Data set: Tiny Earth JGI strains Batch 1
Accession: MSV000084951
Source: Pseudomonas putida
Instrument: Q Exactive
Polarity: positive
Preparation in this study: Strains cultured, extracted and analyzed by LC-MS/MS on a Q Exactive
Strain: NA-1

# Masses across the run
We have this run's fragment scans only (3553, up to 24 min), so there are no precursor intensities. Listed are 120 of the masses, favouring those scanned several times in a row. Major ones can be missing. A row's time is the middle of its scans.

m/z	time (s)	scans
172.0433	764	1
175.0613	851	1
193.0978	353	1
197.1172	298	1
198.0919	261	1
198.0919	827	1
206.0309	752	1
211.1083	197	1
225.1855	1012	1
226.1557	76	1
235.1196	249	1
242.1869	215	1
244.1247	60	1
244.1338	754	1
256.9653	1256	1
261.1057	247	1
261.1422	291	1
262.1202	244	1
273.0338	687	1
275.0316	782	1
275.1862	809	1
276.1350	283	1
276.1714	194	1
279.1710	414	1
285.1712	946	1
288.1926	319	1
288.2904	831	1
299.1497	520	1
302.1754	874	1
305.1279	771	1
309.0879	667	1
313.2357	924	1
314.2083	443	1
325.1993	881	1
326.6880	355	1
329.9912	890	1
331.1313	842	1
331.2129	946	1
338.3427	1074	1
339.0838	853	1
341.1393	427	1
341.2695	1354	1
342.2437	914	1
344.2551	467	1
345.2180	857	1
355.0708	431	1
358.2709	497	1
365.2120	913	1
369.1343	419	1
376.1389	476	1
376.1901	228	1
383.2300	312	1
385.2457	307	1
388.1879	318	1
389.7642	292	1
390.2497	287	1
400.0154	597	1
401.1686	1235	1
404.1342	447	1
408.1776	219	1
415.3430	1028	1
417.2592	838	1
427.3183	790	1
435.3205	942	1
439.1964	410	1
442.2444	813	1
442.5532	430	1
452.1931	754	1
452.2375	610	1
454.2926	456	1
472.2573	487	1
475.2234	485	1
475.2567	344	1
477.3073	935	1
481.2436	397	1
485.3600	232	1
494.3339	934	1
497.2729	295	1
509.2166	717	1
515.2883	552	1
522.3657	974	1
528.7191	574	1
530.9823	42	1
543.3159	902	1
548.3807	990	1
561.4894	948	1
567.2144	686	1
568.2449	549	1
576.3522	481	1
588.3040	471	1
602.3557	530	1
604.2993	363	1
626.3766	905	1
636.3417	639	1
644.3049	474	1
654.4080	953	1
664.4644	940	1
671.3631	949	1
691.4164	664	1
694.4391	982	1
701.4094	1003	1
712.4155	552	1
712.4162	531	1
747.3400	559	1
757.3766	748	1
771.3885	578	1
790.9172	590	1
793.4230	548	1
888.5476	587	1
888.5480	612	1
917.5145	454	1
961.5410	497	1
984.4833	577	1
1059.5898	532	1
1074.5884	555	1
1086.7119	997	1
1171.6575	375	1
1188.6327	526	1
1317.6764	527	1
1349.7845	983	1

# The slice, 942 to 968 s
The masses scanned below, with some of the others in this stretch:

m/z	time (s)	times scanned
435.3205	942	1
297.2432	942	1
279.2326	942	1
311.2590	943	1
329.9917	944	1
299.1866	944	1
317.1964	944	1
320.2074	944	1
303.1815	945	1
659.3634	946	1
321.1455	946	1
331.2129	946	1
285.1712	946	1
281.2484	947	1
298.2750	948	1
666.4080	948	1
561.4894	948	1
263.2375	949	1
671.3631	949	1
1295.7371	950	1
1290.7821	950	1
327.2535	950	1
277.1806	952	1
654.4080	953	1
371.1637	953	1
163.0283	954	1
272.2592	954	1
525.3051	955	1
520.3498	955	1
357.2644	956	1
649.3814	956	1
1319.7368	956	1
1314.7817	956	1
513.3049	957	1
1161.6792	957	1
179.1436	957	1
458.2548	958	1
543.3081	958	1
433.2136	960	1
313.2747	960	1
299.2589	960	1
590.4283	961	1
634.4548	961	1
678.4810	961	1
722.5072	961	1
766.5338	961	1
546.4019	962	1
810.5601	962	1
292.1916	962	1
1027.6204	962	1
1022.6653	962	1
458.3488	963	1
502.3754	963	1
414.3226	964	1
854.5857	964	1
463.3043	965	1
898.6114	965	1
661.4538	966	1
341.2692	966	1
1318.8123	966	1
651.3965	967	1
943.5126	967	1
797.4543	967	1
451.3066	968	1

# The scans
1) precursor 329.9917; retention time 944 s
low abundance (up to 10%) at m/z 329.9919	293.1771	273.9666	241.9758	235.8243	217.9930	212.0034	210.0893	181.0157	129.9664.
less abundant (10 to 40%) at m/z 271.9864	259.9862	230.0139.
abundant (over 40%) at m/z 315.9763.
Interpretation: Reads as inorganic or metal-containing ion.

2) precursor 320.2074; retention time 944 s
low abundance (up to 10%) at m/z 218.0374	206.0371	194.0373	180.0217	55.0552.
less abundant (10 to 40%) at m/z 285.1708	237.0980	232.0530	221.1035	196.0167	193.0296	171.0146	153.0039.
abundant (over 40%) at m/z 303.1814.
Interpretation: Mass differences fit NH3 to 303.1814, H2O + NH3 to 285.1708.

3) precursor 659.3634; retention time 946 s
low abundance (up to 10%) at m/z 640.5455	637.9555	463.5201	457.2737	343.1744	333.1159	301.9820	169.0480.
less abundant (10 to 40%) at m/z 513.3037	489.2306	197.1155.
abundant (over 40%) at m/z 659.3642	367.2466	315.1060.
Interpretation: Likely formula C31H56O13 ([M+Na]+, ion C31H56NaO13+).
Peak formulas, by exact mass: 169.0480 C6H10NaO4+; 197.1155 C9H18NaO3+; 315.1060 C12H20NaO8+; 343.1744 C15H28NaO7+; 367.2466 C19H36NaO5+; 659.3642 C31H56NaO13+ precursor

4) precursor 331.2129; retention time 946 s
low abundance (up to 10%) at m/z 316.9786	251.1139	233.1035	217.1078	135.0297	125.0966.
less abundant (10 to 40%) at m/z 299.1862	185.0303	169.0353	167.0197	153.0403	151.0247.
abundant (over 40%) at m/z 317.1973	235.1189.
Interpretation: Mass differences fit CH4O to 299.1862. Ranked ion formulas (unconfirmed): C17H31O6+, score 0.61. If right, neutral C17H30O6, [M+H]+. Under C17H31O6+: peaks explained: 317.1973 C16H29O6+, 299.1862 C16H27O5+, 235.1189 C10H19O6+, 233.1035 C10H17O6+, 217.1078 C10H17O5+, 153.0403 C4H9O6+, 151.0247 C4H7O6+.

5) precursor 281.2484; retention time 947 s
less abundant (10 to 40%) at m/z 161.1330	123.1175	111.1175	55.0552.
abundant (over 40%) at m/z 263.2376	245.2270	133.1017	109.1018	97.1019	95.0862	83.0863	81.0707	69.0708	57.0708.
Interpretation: Composition C18H33O2+; not identified further.
Peak formulas, by exact mass: 55.0552 C4H7+; 57.0708 C4H9+; 69.0708 C5H9+; 81.0707 C6H9+; 83.0863 C6H11+; 95.0862 C7H11+; 97.1019 C7H13+; 109.1018 C8H13+; 111.1175 C8H15+; 123.1175 C9H15+; 133.1017 C10H13+; 245.2270 C18H29+; 263.2376 C18H31O+

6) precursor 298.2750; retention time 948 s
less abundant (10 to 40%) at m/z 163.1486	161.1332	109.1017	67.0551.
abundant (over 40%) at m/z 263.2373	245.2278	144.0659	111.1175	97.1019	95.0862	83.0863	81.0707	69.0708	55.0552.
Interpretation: Composition C18H36NO2+; not identified further.
Peak formulas, by exact mass: 55.0552 C4H7+; 67.0551 C5H7+; 69.0708 C5H9+; 81.0707 C6H9+; 83.0863 C6H11+; 95.0862 C7H11+; 97.1019 C7H13+; 109.1017 C8H13+; 111.1175 C8H15+; 161.1332 C12H17+; 163.1486 C12H19+; 245.2278 C18H29+; 263.2373 C18H31O+

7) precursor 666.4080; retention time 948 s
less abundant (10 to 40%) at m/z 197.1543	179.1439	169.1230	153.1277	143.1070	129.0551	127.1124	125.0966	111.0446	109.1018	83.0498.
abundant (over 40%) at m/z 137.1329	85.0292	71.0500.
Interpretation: Likely formula C32H56O13 ([M+NH4]+, ion C32H60NO13+).
Peak formulas, by exact mass: 71.0500 C4H7O+; 83.0498 C5H7O+; 85.0292 C4H5O2+; 109.1018 C8H13+; 111.0446 C6H7O2+; 125.0966 C8H13O+; 127.1124 C8H15O+; 129.0551 C6H9O3+; 137.1329 C10H17+; 143.1070 C8H15O2+; 153.1277 C10H17O+; 169.1230 C10H17O2+; 179.1439 C12H19O+; 197.1543 C12H21O2+
Structure candidates for C32H56O13 [M+NH4]+, most likely first: CCCCCCC=CCC(CC(=O)O)OC(=O)CC(CCCCC)OC1OC(C)C(O)C(O)C1OC1OC(C)C(O)C(O)C1O (15%); not listed (85%)

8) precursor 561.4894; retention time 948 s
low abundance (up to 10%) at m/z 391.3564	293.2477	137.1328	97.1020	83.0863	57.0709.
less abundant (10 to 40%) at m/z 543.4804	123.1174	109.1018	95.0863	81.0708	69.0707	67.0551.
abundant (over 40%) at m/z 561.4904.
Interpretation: Composition C36H65O4+; not identified further.
Peak formulas, by exact mass: 57.0709 C4H9+; 67.0551 C5H7+; 69.0707 C5H9+; 81.0708 C6H9+; 83.0863 C6H11+; 95.0863 C7H11+; 97.1020 C7H13+; 109.1018 C8H13+; 123.1174 C9H15+; 137.1328 C10H17+; 543.4804 C36H63O3+; 561.4904 C36H65O4+ precursor

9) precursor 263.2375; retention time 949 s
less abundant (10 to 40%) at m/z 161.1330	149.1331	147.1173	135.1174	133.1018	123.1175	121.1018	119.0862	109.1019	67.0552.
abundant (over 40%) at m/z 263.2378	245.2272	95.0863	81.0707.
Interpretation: Composition C18H31O+; not identified further.
Peak formulas, by exact mass: 67.0552 C5H7+; 81.0707 C6H9+; 95.0863 C7H11+; 109.1019 C8H13+; 119.0862 C9H11+; 121.1018 C9H13+; 123.1175 C9H15+; 133.1018 C10H13+; 135.1174 C10H15+; 147.1173 C11H15+; 149.1331 C11H17+; 161.1330 C12H17+; 245.2272 C18H29+; 263.2378 C18H31O+ precursor

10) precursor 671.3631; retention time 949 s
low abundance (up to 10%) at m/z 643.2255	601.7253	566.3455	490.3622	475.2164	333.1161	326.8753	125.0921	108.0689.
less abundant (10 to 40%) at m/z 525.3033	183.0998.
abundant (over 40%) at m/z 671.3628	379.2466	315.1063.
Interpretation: Appears at about the same time as scan 7, and the two masses fit one molecule, C32H56O13, as [M+NH4]+ there and [M+Na]+ here. The ion is then C32H56NaO13+.
Peak formulas, by exact mass: 183.0998 C8H16NaO3+; 315.1063 C12H20NaO8+; 333.1161 C12H22NaO9+; 379.2466 C20H36NaO5+; 475.2164 C20H36NaO11+; 671.3628 C32H56NaO13+ precursor

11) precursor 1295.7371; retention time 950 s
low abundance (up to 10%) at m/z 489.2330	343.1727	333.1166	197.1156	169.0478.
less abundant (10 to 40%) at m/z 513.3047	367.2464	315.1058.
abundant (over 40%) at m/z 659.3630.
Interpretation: Elutes with scan 3, and the two masses fit one molecule, C31H56O13, as [M+Na]+ there and [2M+Na]+ here. The ion is then C62H112NaO26+.

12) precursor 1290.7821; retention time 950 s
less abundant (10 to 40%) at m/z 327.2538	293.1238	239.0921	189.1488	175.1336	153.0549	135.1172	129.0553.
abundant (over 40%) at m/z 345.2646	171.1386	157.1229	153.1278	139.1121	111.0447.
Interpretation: Likely formula C31H56O13 ([2M+NH4]+, ion C62H116NO26+). Class: Fatty Acyls. This ion alone may not settle the call.
Peak formulas, by exact mass: 111.0447 C6H7O2+; 129.0553 C6H9O3+; 135.1172 C10H15+; 139.1121 C9H15O+; 153.0549 C8H9O3+; 153.1278 C10H17O+; 157.1229 C9H17O2+; 171.1386 C10H19O2+; 175.1336 C9H19O3+; 189.1488 C10H21O3+; 239.0921 C12H15O5+; 293.1238 C12H21O8+; 327.2538 C19H35O4+; 345.2646 C19H37O5+

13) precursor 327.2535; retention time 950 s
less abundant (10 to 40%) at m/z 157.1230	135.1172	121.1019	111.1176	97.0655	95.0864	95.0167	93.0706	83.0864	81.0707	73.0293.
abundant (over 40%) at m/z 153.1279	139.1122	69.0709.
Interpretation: Best ion formula, uncertain: C19H35O4+.
Peak formulas, by exact mass: 69.0709 C5H9+; 73.0293 C3H5O2+; 81.0707 C6H9+; 83.0864 C6H11+; 93.0706 C7H9+; 95.0864 C7H11+; 97.0655 C6H9O+; 111.1176 C8H15+; 121.1019 C9H13+; 135.1172 C10H15+; 139.1122 C9H15O+; 153.1279 C10H17O+; 157.1230 C9H17O2+

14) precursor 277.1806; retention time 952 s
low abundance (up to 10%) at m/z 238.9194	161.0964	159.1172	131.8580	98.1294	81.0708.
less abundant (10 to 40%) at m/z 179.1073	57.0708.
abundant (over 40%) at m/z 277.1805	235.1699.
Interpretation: Tentatively (2,6-ditert-butyl-4-formylphenyl) acetate, CC(=O)Oc1c(C(C)(C)C)cc(C=O)cc1C(C)(C)C or a related isomer (C17H24O3, [M+H]+).
Peak formulas, by exact mass: 57.0708 C4H9+; 179.1073 C11H15O2+; 235.1699 C15H23O2+; 277.1805 C17H25O3+ precursor
Structure candidates for C17H24O3 [M+H]+, most likely first: (2,6-ditert-butyl-4-formylphenyl) acetate, CC(=O)Oc1c(C(C)(C)C)cc(C=O)cc1C(C)(C)C (35%); (2,4-ditert-butyl-6-formylphenyl) acetate, CC(=O)Oc1c(C=O)cc(C(C)(C)C)cc1C(C)(C)C (5%); (3,6-ditert-butyl-2-formylphenyl) acetate, CC(=O)Oc1c(C(C)(C)C)ccc(C(C)(C)C)c1C=O (3%); CC(=O)OC=C1C=C(C(C)(C)C)C(=O)C(C(C)(C)C)=C1 (3%); not listed (54%)

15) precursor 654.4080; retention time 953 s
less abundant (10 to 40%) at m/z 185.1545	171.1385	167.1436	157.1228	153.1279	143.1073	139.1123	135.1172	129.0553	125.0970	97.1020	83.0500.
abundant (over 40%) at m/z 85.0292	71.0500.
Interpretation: Likely formula C31H56O13 ([M+NH4]+, ion C31H60NO13+).
Peak formulas, by exact mass: 71.0500 C4H7O+; 83.0500 C5H7O+; 85.0292 C4H5O2+; 97.1020 C7H13+; 125.0970 C8H13O+; 129.0553 C6H9O3+; 135.1172 C10H15+; 139.1123 C9H15O+; 143.1073 C8H15O2+; 153.1279 C10H17O+; 157.1228 C9H17O2+; 167.1436 C11H19O+; 171.1385 C10H19O2+; 185.1545 C11H21O2+

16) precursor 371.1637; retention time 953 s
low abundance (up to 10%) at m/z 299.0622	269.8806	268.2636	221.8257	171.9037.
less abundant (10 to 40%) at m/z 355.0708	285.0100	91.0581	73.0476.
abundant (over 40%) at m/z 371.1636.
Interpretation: Reads as siloxane background ion.

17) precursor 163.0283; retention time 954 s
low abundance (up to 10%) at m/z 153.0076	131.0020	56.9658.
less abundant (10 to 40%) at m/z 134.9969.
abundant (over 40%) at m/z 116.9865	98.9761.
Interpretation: Reads as inorganic or metal-containing ion.

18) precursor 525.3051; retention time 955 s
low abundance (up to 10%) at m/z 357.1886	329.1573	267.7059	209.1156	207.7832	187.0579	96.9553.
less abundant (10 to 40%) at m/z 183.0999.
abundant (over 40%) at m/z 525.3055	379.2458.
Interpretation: Likely formula C26H46O9 ([M+Na]+, ion C26H46NaO9+).

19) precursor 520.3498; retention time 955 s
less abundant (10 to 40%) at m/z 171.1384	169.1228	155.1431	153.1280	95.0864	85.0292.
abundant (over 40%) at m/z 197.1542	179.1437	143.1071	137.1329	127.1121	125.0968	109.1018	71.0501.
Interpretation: Appears at about the same time as scan 18, and the two masses fit one molecule, C26H46O9, as [M+Na]+ there and [M+NH4]+ here. So this ion is probably C26H50NO9+.
Peak formulas, by exact mass: 71.0501 C4H7O+; 85.0292 C4H5O2+; 95.0864 C7H11+; 109.1018 C8H13+; 125.0968 C8H13O+; 127.1121 C8H15O+; 137.1329 C10H17+; 143.1071 C8H15O2+; 153.1280 C10H17O+; 155.1431 C10H19O+; 169.1228 C10H17O2+; 171.1384 C10H19O2+; 179.1437 C12H19O+; 197.1542 C12H21O2+

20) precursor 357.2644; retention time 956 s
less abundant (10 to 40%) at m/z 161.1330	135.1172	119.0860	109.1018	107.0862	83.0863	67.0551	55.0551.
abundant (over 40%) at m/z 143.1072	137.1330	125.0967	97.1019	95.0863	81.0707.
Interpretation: Likely formula C20H36O5 ([M+H]+, ion C20H37O5+).
Peak formulas, by exact mass: 55.0551 C4H7+; 67.0551 C5H7+; 81.0707 C6H9+; 83.0863 C6H11+; 95.0863 C7H11+; 97.1019 C7H13+; 107.0862 C8H11+; 109.1018 C8H13+; 119.0860 C9H11+; 125.0967 C8H13O+; 135.1172 C10H15+; 137.1330 C10H17+; 143.1072 C8H15O2+; 161.1330 C12H17+

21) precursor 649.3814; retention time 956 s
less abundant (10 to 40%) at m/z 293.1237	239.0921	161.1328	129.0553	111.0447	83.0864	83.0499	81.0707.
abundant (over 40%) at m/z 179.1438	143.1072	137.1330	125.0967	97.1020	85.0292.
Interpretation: Best ion formula, uncertain: C32H57O13+.
Peak formulas, by exact mass: 81.0707 C6H9+; 83.0499 C5H7O+; 83.0864 C6H11+; 85.0292 C4H5O2+; 97.1020 C7H13+; 111.0447 C6H7O2+; 125.0967 C8H13O+; 129.0553 C6H9O3+; 137.1330 C10H17+; 143.1072 C8H15O2+; 161.1328 C12H17+; 179.1438 C12H19O+; 239.0921 C12H15O5+; 293.1237 C12H21O8+

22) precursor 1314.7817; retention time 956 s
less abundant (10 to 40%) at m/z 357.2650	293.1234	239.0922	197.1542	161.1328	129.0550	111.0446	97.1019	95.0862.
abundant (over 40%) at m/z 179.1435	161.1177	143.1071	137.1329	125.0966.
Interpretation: Small ions: 161.1328 C12H17+, 161.1177 C8H17O3+, 143.1071 C8H15O2+, 137.1329 C10H17+, 129.0550 C6H9O3+, 125.0966 C8H13O+, 111.0446 C6H7O2+, 97.1019 C7H13+, 95.0862 C7H11+.

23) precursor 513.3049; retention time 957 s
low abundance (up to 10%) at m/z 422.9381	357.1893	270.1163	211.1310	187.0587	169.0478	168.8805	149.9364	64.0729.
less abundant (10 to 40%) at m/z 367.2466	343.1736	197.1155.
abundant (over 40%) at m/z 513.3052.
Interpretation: Likely formula C25H46O9 ([M+Na]+, ion C25H46NaO9+). Class: Fatty Acyls.
Peak formulas, by exact mass: 169.0478 C6H10NaO4+; 187.0587 C6H12NaO5+; 197.1155 C9H18NaO3+; 211.1310 C10H20NaO3+; 343.1736 C15H28NaO7+; 357.1893 C16H30NaO7+; 367.2466 C19H36NaO5+; 513.3052 C25H46NaO9+ precursor
Structure candidates for C25H46O9 [M+Na]+, most likely first: CCCCCCCC(CC(=O)O)OC(=O)CC(CCCCCC)OC1OC(C)C(O)C(O)C1O (24%); CCCCCCCC(CC(=O)OC(CCCCCC)CC(=O)O)OC1OC(C)C(O)C(O)C1O (in silico) (3%); not listed (73%)

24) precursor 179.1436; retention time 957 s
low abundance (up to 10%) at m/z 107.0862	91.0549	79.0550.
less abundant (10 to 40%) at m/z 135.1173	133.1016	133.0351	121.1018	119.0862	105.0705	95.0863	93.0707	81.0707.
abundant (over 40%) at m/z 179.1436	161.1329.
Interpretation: Composition C12H19O+; not identified further.
Peak formulas, by exact mass: 79.0550 C6H7+; 81.0707 C6H9+; 91.0549 C7H7+; 93.0707 C7H9+; 95.0863 C7H11+; 105.0705 C8H9+; 107.0862 C8H11+; 119.0862 C9H11+; 121.1018 C9H13+; 133.1016 C10H13+; 135.1173 C10H15+; 161.1329 C12H17+; 179.1436 C12H19O+ precursor

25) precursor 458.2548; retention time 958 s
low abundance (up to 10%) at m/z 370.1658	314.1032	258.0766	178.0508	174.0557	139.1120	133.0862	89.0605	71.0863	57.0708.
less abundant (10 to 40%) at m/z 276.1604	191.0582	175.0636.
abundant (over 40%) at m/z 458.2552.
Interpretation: Best ion formula, uncertain: C26H36NO6+.
Peak formulas, by exact mass: 57.0708 C4H9+; 71.0863 C5H11+; 139.1120 C9H15O+; 174.0557 C10H8NO2+; 175.0636 C10H9NO2+•; 178.0508 C9H8NO3+; 191.0582 C10H9NO3+•; 258.0766 C14H12NO4+; 276.1604 C16H22NO3+; 314.1032 C17H16NO5+; 370.1658 C21H24NO5+; 458.2552 C26H36NO6+ precursor

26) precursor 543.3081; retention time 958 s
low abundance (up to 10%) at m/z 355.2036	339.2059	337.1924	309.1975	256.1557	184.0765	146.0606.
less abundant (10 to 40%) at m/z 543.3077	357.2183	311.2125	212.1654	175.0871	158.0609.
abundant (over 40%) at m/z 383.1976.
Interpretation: Best ion formula, uncertain: C30H43N2O7+.
Peak formulas, by exact mass: 146.0606 C9H8NO+; 158.0609 C10H8NO+; 175.0871 C10H11N2O+; 184.0765 C12H10NO+; 212.1654 C12H22NO2+; 309.1975 C20H25N2O+; 311.2125 C20H27N2O+; 337.1924 C21H25N2O2+; 357.2183 C21H29N2O3+; 383.1976 C22H27N2O4+; 543.3077 C30H43N2O7+ precursor

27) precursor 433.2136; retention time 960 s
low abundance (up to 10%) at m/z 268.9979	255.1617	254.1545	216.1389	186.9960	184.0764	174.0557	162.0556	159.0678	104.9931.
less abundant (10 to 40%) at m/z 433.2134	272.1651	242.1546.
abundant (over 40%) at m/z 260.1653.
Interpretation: Ranked ion formulas (unconfirmed): C26H29N2O4+, score 0.88. If right, neutral C26H28N2O4, [M+H]+. Under C26H29N2O4+: peaks explained: 272.1651 C17H22NO2+, 260.1653 C16H22NO2+, 242.1546 C16H20NO+, 162.0556 C9H8NO2+.

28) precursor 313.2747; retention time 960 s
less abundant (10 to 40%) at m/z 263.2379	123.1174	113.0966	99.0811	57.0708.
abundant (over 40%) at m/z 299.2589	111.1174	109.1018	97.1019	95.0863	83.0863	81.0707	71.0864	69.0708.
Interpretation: Composition C19H37O3+; not identified further.
Peak formulas, by exact mass: 57.0708 C4H9+; 69.0708 C5H9+; 71.0864 C5H11+; 81.0707 C6H9+; 83.0863 C6H11+; 95.0863 C7H11+; 97.1019 C7H13+; 99.0811 C6H11O+; 109.1018 C8H13+; 111.1174 C8H15+; 113.0966 C7H13O+; 123.1174 C9H15+; 263.2379 C18H31O+; 299.2589 C18H35O3+

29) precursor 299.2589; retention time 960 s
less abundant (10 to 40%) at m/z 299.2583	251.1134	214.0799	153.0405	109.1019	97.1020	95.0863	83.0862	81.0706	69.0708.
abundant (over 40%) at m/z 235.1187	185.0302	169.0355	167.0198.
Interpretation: Best ion formula, uncertain: C18H35O3+.

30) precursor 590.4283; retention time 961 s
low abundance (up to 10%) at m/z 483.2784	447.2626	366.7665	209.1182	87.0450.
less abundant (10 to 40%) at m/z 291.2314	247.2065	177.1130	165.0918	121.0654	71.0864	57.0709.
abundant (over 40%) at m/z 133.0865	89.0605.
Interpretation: Tentatively CCCCCCCCCc1ccc(OCCOCCOCCOCCOCCOCCOCCOCCO)cc1 or a related isomer (C31H56O9, [M+NH4]+).
Peak formulas, by exact mass: 57.0709 C4H9+; 71.0864 C5H11+; 87.0450 C4H7O2+; 121.0654 C8H9O+; 165.0918 C10H13O2+; 209.1182 C12H17O3+; 247.2065 C17H27O+
Structure candidates for C31H56O9 [M+NH4]+, most likely first: CCCCCCCCCc1ccc(OCCOCCOCCOCCOCCOCCOCCOCCO)cc1 (42%); CCCCCCC(C)(C)c1ccc(OCCOCCOCCOCCOCCOCCOCCOCCO)cc1 (7%); CCC(C)CCC(CC)c1ccc(OCCOCCOCCOCCOCCOCCOCCOCCO)cc1 (3%); not listed (48%)

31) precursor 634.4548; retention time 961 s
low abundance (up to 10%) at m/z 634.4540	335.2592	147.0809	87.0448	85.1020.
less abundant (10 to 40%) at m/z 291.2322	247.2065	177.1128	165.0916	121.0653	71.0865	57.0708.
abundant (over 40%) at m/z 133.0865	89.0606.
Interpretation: Neutral formula C33H60O10 ([M+NH4]+); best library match Nonoxynol-9, SMILES C(CCCCC)CCCc1ccc(OCCOCCOCCOCCOCCOCCOCCOCCOCCO)cc1.
Peak formulas, by exact mass: 57.0708 C4H9+ (piece *CCCC); 71.0865 C5H11+ (piece *CCCCC); 85.1020 C6H13+ (piece *CCCCCC); 87.0448 C4H7O2+; 89.0606 C4H9O2+ (piece *CCOCCO); 121.0653 C8H9O+; 133.0865 C6H13O3+ (piece *CCOCCOCCO); 147.0809 C10H11O+; 165.0916 C10H13O2+; 177.1128 C8H17O4+ (piece *CCOCCOCCOCCO); 247.2065 C17H27O+ (piece *CCOc1ccc(CCCCCCCCC)cc1); 291.2322 C19H31O2+ (piece *CCOCCOc1ccc(CCCCCCCCC)cc1); 335.2592 C21H35O3+ (piece *CCOCCOCCOc1ccc(CCCCCCCCC)cc1); 634.4540 C33H64NO10+ precursor

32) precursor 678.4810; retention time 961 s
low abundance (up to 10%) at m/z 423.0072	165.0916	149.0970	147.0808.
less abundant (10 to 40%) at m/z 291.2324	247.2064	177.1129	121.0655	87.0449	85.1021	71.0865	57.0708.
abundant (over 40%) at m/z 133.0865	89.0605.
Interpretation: Likely formula C35H64O11 ([M+NH4]+, ion C35H68NO11+).
Peak formulas, by exact mass: 57.0708 C4H9+; 71.0865 C5H11+; 85.1021 C6H13+; 87.0449 C4H7O2+; 89.0605 C4H9O2+; 121.0655 C8H9O+; 133.0865 C6H13O3+; 147.0808 C10H11O+; 149.0970 C10H13O+; 165.0916 C10H13O2+; 177.1129 C8H17O4+; 247.2064 C17H27O+; 291.2324 C19H31O2+
Structure candidates for C35H64O11 [M+NH4]+, most likely first: CCCCCCCCCc1ccc(OCCOCCOCCOCCOCCOCCOCCOCCOCCOCCO)cc1 (29%); CCCCCCC(C)(C)c1ccc(OCCOCCOCCOCCOCCOCCOCCOCCOCCOCCO)cc1 (14%); CC(C)C(C)CC(C)(C)c1ccc(OCCOCCOCCOCCOCCOCCOCCOCCOCCOCCO)cc1 (6%); CC(C)CCCCCCc1ccc(OCCOCCOCCOCCOCCOCCOCCOCCOCCOCCO)cc1 (3%); not listed (48%)

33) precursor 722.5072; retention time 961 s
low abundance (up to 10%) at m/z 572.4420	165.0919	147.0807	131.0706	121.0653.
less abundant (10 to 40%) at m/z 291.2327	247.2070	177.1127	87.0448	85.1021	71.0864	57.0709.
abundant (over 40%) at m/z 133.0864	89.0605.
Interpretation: Tentatively CCCCCCCCCc1ccc(OCCOCCOCCOCCOCCOCCOCCOCCOCCOCCOCCO)cc1 or a related isomer (C37H68O12, [M+NH4]+). Class: Phenol ethers.
Peak formulas, by exact mass: 57.0709 C4H9+; 71.0864 C5H11+; 85.1021 C6H13+; 87.0448 C4H7O2+; 89.0605 C4H9O2+; 121.0653 C8H9O+; 131.0706 C6H11O3+; 133.0864 C6H13O3+; 147.0807 C10H11O+; 165.0919 C10H13O2+; 177.1127 C8H17O4+; 247.2070 C17H27O+; 291.2327 C19H31O2+
Structure candidates for C37H68O12 [M+NH4]+, most likely first: CCCCCCCCCc1ccc(OCCOCCOCCOCCOCCOCCOCCOCCOCCOCCOCCO)cc1 (35%); CCCCCCC(C)(C)c1ccc(OCCOCCOCCOCCOCCOCCOCCOCCOCCOCCOCCO)cc1 (11%); CCC(C)CCC(CC)c1ccc(OCCOCCOCCOCCOCCOCCOCCOCCOCCOCCOCCO)cc1 (6%); not listed (48%)

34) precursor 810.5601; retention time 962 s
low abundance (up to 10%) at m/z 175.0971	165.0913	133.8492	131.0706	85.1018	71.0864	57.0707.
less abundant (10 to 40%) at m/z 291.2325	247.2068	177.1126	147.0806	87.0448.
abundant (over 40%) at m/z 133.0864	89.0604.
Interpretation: Tentatively CCCCCCCCCc1ccc(OCCOCCOCCOCCOCCOCCOCCOCCOCCOCCOCCOCCOCCO)cc1 or a related isomer (C41H76O14, [M+NH4]+).
Peak formulas, by exact mass: 57.0707 C4H9+; 71.0864 C5H11+; 85.1018 C6H13+; 87.0448 C4H7O2+; 89.0604 C4H9O2+; 131.0706 C6H11O3+; 133.0864 C6H13O3+; 147.0806 C10H11O+; 165.0913 C10H13O2+; 175.0971 C8H15O4+; 177.1126 C8H17O4+; 247.2068 C17H27O+; 291.2325 C19H31O2+
Structure candidates for C41H76O14 [M+NH4]+, most likely first: CCCCCCCCCc1ccc(OCCOCCOCCOCCOCCOCCOCCOCCOCCOCCOCCOCCOCCO)cc1 (23%); CCCCCCC(C)(C)c1ccc(OCCOCCOCCOCCOCCOCCOCCOCCOCCOCCOCCOCCOCCO)cc1 (5%); CCC(C)CCC(CC)c1ccc(OCCOCCOCCOCCOCCOCCOCCOCCOCCOCCOCCOCCOCCO)cc1 (5%); CCCCCC(C)(CC)c1ccc(OCCOCCOCCOCCOCCOCCOCCOCCOCCOCCOCCOCCOCCO)cc1 (3%); not listed (64%)

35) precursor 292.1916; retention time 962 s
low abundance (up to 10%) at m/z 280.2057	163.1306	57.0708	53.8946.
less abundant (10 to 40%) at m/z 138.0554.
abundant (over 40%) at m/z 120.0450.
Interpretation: Likely formula C17H25NO3 ([M+H]+, ion C17H26NO3+).
Peak formulas, by exact mass: 57.0708 C4H9+; 120.0450 C7H6NO+; 138.0554 C7H8NO2+
Structure candidates for C17H25NO3 [M+H]+, most likely first: 2-(decanoylamino)benzoic acid, CCCCCCCCCC(=O)Nc1ccccc1C(=O)O (46%); ethyl 2-(2-ethylhexanoylamino)benzoate, CCCCC(CC)C(=O)Nc1ccccc1C(=O)OCC (4%); not listed (50%)

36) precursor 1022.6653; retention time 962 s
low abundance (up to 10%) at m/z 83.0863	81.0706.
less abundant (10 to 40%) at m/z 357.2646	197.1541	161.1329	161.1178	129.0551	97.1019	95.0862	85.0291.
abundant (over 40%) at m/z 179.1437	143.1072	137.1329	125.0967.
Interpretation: Small ions: 161.1329 C12H17+, 161.1178 C8H17O3+, 143.1072 C8H15O2+, 137.1329 C10H17+, 129.0551 C6H9O3+, 125.0967 C8H13O+, 97.1019 C7H13+, 95.0862 C7H11+, 85.0291 C4H5O2+, 83.0863 C6H11+, 81.0706 C6H9+.

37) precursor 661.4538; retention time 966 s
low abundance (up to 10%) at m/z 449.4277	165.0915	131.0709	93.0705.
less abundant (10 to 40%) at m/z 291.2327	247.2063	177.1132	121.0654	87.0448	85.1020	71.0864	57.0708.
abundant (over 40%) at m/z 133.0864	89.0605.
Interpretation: Comes out with scan 32, and the two masses fit one molecule, C35H64O11, as [M+NH4]+ there and [M+H]+ here. Tentatively CCCCCCCCCc1ccc(OCCOCCOCCOCCOCCOCCOCCOCCOCCOCCO)cc1 or a related isomer (C35H64O11, [M+H]+). Class: Phenol ethers.
Peak formulas, by exact mass: 57.0708 C4H9+; 71.0864 C5H11+; 85.1020 C6H13+; 87.0448 C4H7O2+; 89.0605 C4H9O2+; 121.0654 C8H9O+; 133.0864 C6H13O3+; 165.0915 C10H13O2+; 177.1132 C8H17O4+; 247.2063 C17H27O+; 291.2327 C19H31O2+
Structure candidates for C35H64O11 [M+H]+, most likely first: CCCCCCCCCc1ccc(OCCOCCOCCOCCOCCOCCOCCOCCOCCOCCO)cc1 (33%); CC(C)CC(C)CC(C)c1ccc(OCCOCCOCCOCCOCCOCCOCCOCCOCCOCCO)cc1 (8%); CC(C)C(C)CC(C)(C)c1ccc(OCCOCCOCCOCCOCCOCCOCCOCCOCCOCCO)cc1 (6%); CCCCCCC(C)(C)c1ccc(OCCOCCOCCOCCOCCOCCOCCOCCOCCOCCO)cc1 (4%); CCCCCCCCCc1ccccc1OCCOCCOCCOCCOCCOCCOCCOCCOCCOCCO (3%); not listed (46%)

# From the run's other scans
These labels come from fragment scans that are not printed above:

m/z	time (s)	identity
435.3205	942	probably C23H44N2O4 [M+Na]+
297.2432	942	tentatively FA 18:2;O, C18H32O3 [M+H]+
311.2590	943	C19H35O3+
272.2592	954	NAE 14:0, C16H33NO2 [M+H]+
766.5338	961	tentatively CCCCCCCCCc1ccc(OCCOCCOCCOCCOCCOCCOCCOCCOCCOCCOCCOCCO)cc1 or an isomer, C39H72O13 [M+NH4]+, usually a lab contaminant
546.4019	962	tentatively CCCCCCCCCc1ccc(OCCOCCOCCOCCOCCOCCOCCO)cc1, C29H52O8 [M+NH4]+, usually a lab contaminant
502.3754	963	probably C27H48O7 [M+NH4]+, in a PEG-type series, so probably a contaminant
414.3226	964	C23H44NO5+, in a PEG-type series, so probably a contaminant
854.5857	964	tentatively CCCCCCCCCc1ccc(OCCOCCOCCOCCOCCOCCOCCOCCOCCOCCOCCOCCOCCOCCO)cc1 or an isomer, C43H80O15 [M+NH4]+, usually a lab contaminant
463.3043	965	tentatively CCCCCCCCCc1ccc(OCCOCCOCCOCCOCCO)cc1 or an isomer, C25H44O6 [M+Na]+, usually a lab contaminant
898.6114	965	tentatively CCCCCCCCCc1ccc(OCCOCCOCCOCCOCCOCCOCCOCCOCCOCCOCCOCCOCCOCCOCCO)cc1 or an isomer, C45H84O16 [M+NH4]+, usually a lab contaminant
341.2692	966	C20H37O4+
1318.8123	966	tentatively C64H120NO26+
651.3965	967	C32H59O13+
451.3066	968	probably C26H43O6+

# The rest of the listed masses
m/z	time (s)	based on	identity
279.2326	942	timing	probably [M+H-H2O]+ of the molecule that gives 297.2432 (tentatively FA 18:2;O)
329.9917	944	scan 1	probably an inorganic or metal-containing ion
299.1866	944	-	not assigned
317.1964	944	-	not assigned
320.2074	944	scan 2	not assigned
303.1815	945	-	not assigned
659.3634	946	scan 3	probably C31H56O13 [M+Na]+
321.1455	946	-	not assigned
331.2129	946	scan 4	not assigned
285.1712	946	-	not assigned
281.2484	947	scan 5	C18H33O2+
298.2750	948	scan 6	C18H36NO2+
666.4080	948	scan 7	probably C32H56O13 [M+NH4]+
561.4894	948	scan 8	C36H65O4+
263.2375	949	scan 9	C18H31O+
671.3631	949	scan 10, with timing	probably [M+Na]+ of the molecule that gives 666.4080 (C32H56O13)
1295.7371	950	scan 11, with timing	probably [2M+Na]+ of the molecule that gives 654.4080 (C31H56O13)
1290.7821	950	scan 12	probably C31H56O13 [2M+NH4]+
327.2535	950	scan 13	tentatively C19H35O4+
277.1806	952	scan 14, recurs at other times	tentatively (2,6-ditert-butyl-4-formylphenyl) acetate or an isomer, C17H24O3 [M+H]+, usually a lab contaminant (perhaps background, or a peak's tail)
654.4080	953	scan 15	probably C31H56O13 [M+NH4]+
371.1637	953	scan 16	probably a siloxane background ion
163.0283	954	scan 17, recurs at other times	probably an inorganic or metal-containing ion (perhaps background, or a peak's tail)
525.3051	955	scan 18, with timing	probably [M+Na]+ of the molecule that gives 520.3498 (C26H46O9)
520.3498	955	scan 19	probably C26H46O9 [M+NH4]+
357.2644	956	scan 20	probably C20H36O5 [M+H]+
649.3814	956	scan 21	tentatively C32H57O13+
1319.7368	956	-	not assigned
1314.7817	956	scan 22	not assigned
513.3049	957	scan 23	probably C25H46O9 [M+Na]+
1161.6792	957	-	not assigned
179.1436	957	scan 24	C12H19O+
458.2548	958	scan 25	tentatively C26H36NO6+
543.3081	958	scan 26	tentatively C30H43N2O7+
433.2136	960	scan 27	not assigned
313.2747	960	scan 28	C19H37O3+
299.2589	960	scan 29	tentatively C18H35O3+
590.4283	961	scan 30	tentatively CCCCCCCCCc1ccc(OCCOCCOCCOCCOCCOCCOCCOCCO)cc1 or an isomer, C31H56O9 [M+NH4]+, usually a lab contaminant
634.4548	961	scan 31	putatively Nonoxynol-9, C33H60O10 [M+NH4]+, usually a lab contaminant
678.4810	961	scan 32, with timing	probably [M+NH4]+ of the molecule that gives 661.4538 (C35H64O11), usually a lab contaminant
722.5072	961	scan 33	tentatively CCCCCCCCCc1ccc(OCCOCCOCCOCCOCCOCCOCCOCCOCCOCCOCCO)cc1 or an isomer, C37H68O12 [M+NH4]+, usually a lab contaminant
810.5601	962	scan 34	tentatively CCCCCCCCCc1ccc(OCCOCCOCCOCCOCCOCCOCCOCCOCCOCCOCCOCCOCCO)cc1 or an isomer, C41H76O14 [M+NH4]+, usually a lab contaminant
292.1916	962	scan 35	probably C17H25NO3 [M+H]+
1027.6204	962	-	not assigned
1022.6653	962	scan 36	not assigned
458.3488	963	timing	probably [M+NH4]+ of the molecule that gives 463.3043 (tentatively CCCCCCCCCc1ccc(OCCOCCOCCOCCOCCO)cc1 or an isomer), usually a lab contaminant
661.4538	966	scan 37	tentatively CCCCCCCCCc1ccc(OCCOCCOCCOCCOCCOCCOCCOCCOCCOCCO)cc1 or an isomer, C35H64O11 [M+H]+, usually a lab contaminant
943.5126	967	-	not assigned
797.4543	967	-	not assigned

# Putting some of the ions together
- At 942 s, 2 masses probably come from one molecule, tentatively FA 18:2;O (C18H32O3): 297.2432 [M+H]+ and 279.2326 [M+H-H2O]+.
- At 948 s, 2 masses probably come from one molecule, C32H56O13: 666.4080 [M+NH4]+ and 671.3631 [M+Na]+.
- At 953 s, 2 masses probably come from one molecule, C31H56O13: 654.4080 [M+NH4]+ and 1295.7371 [2M+Na]+.
- At 955 s, 2 masses probably come from one molecule, C26H46O9: 520.3498 [M+NH4]+ and 525.3051 [M+Na]+.
- At 965 s, 2 masses probably come from one molecule, tentatively CCCCCCCCCc1ccc(OCCOCCOCCOCCOCCO)cc1 or an isomer (C25H44O6), usually a lab contaminant: 463.3043 [M+Na]+ and 458.3488 [M+NH4]+.
- At 966 s, 2 masses probably come from one molecule, tentatively CCCCCCCCCc1ccc(OCCOCCOCCOCCOCCOCCOCCOCCOCCOCCO)cc1 or an isomer (C35H64O11), usually a lab contaminant: 661.4538 [M+H]+ and 678.4810 [M+NH4]+.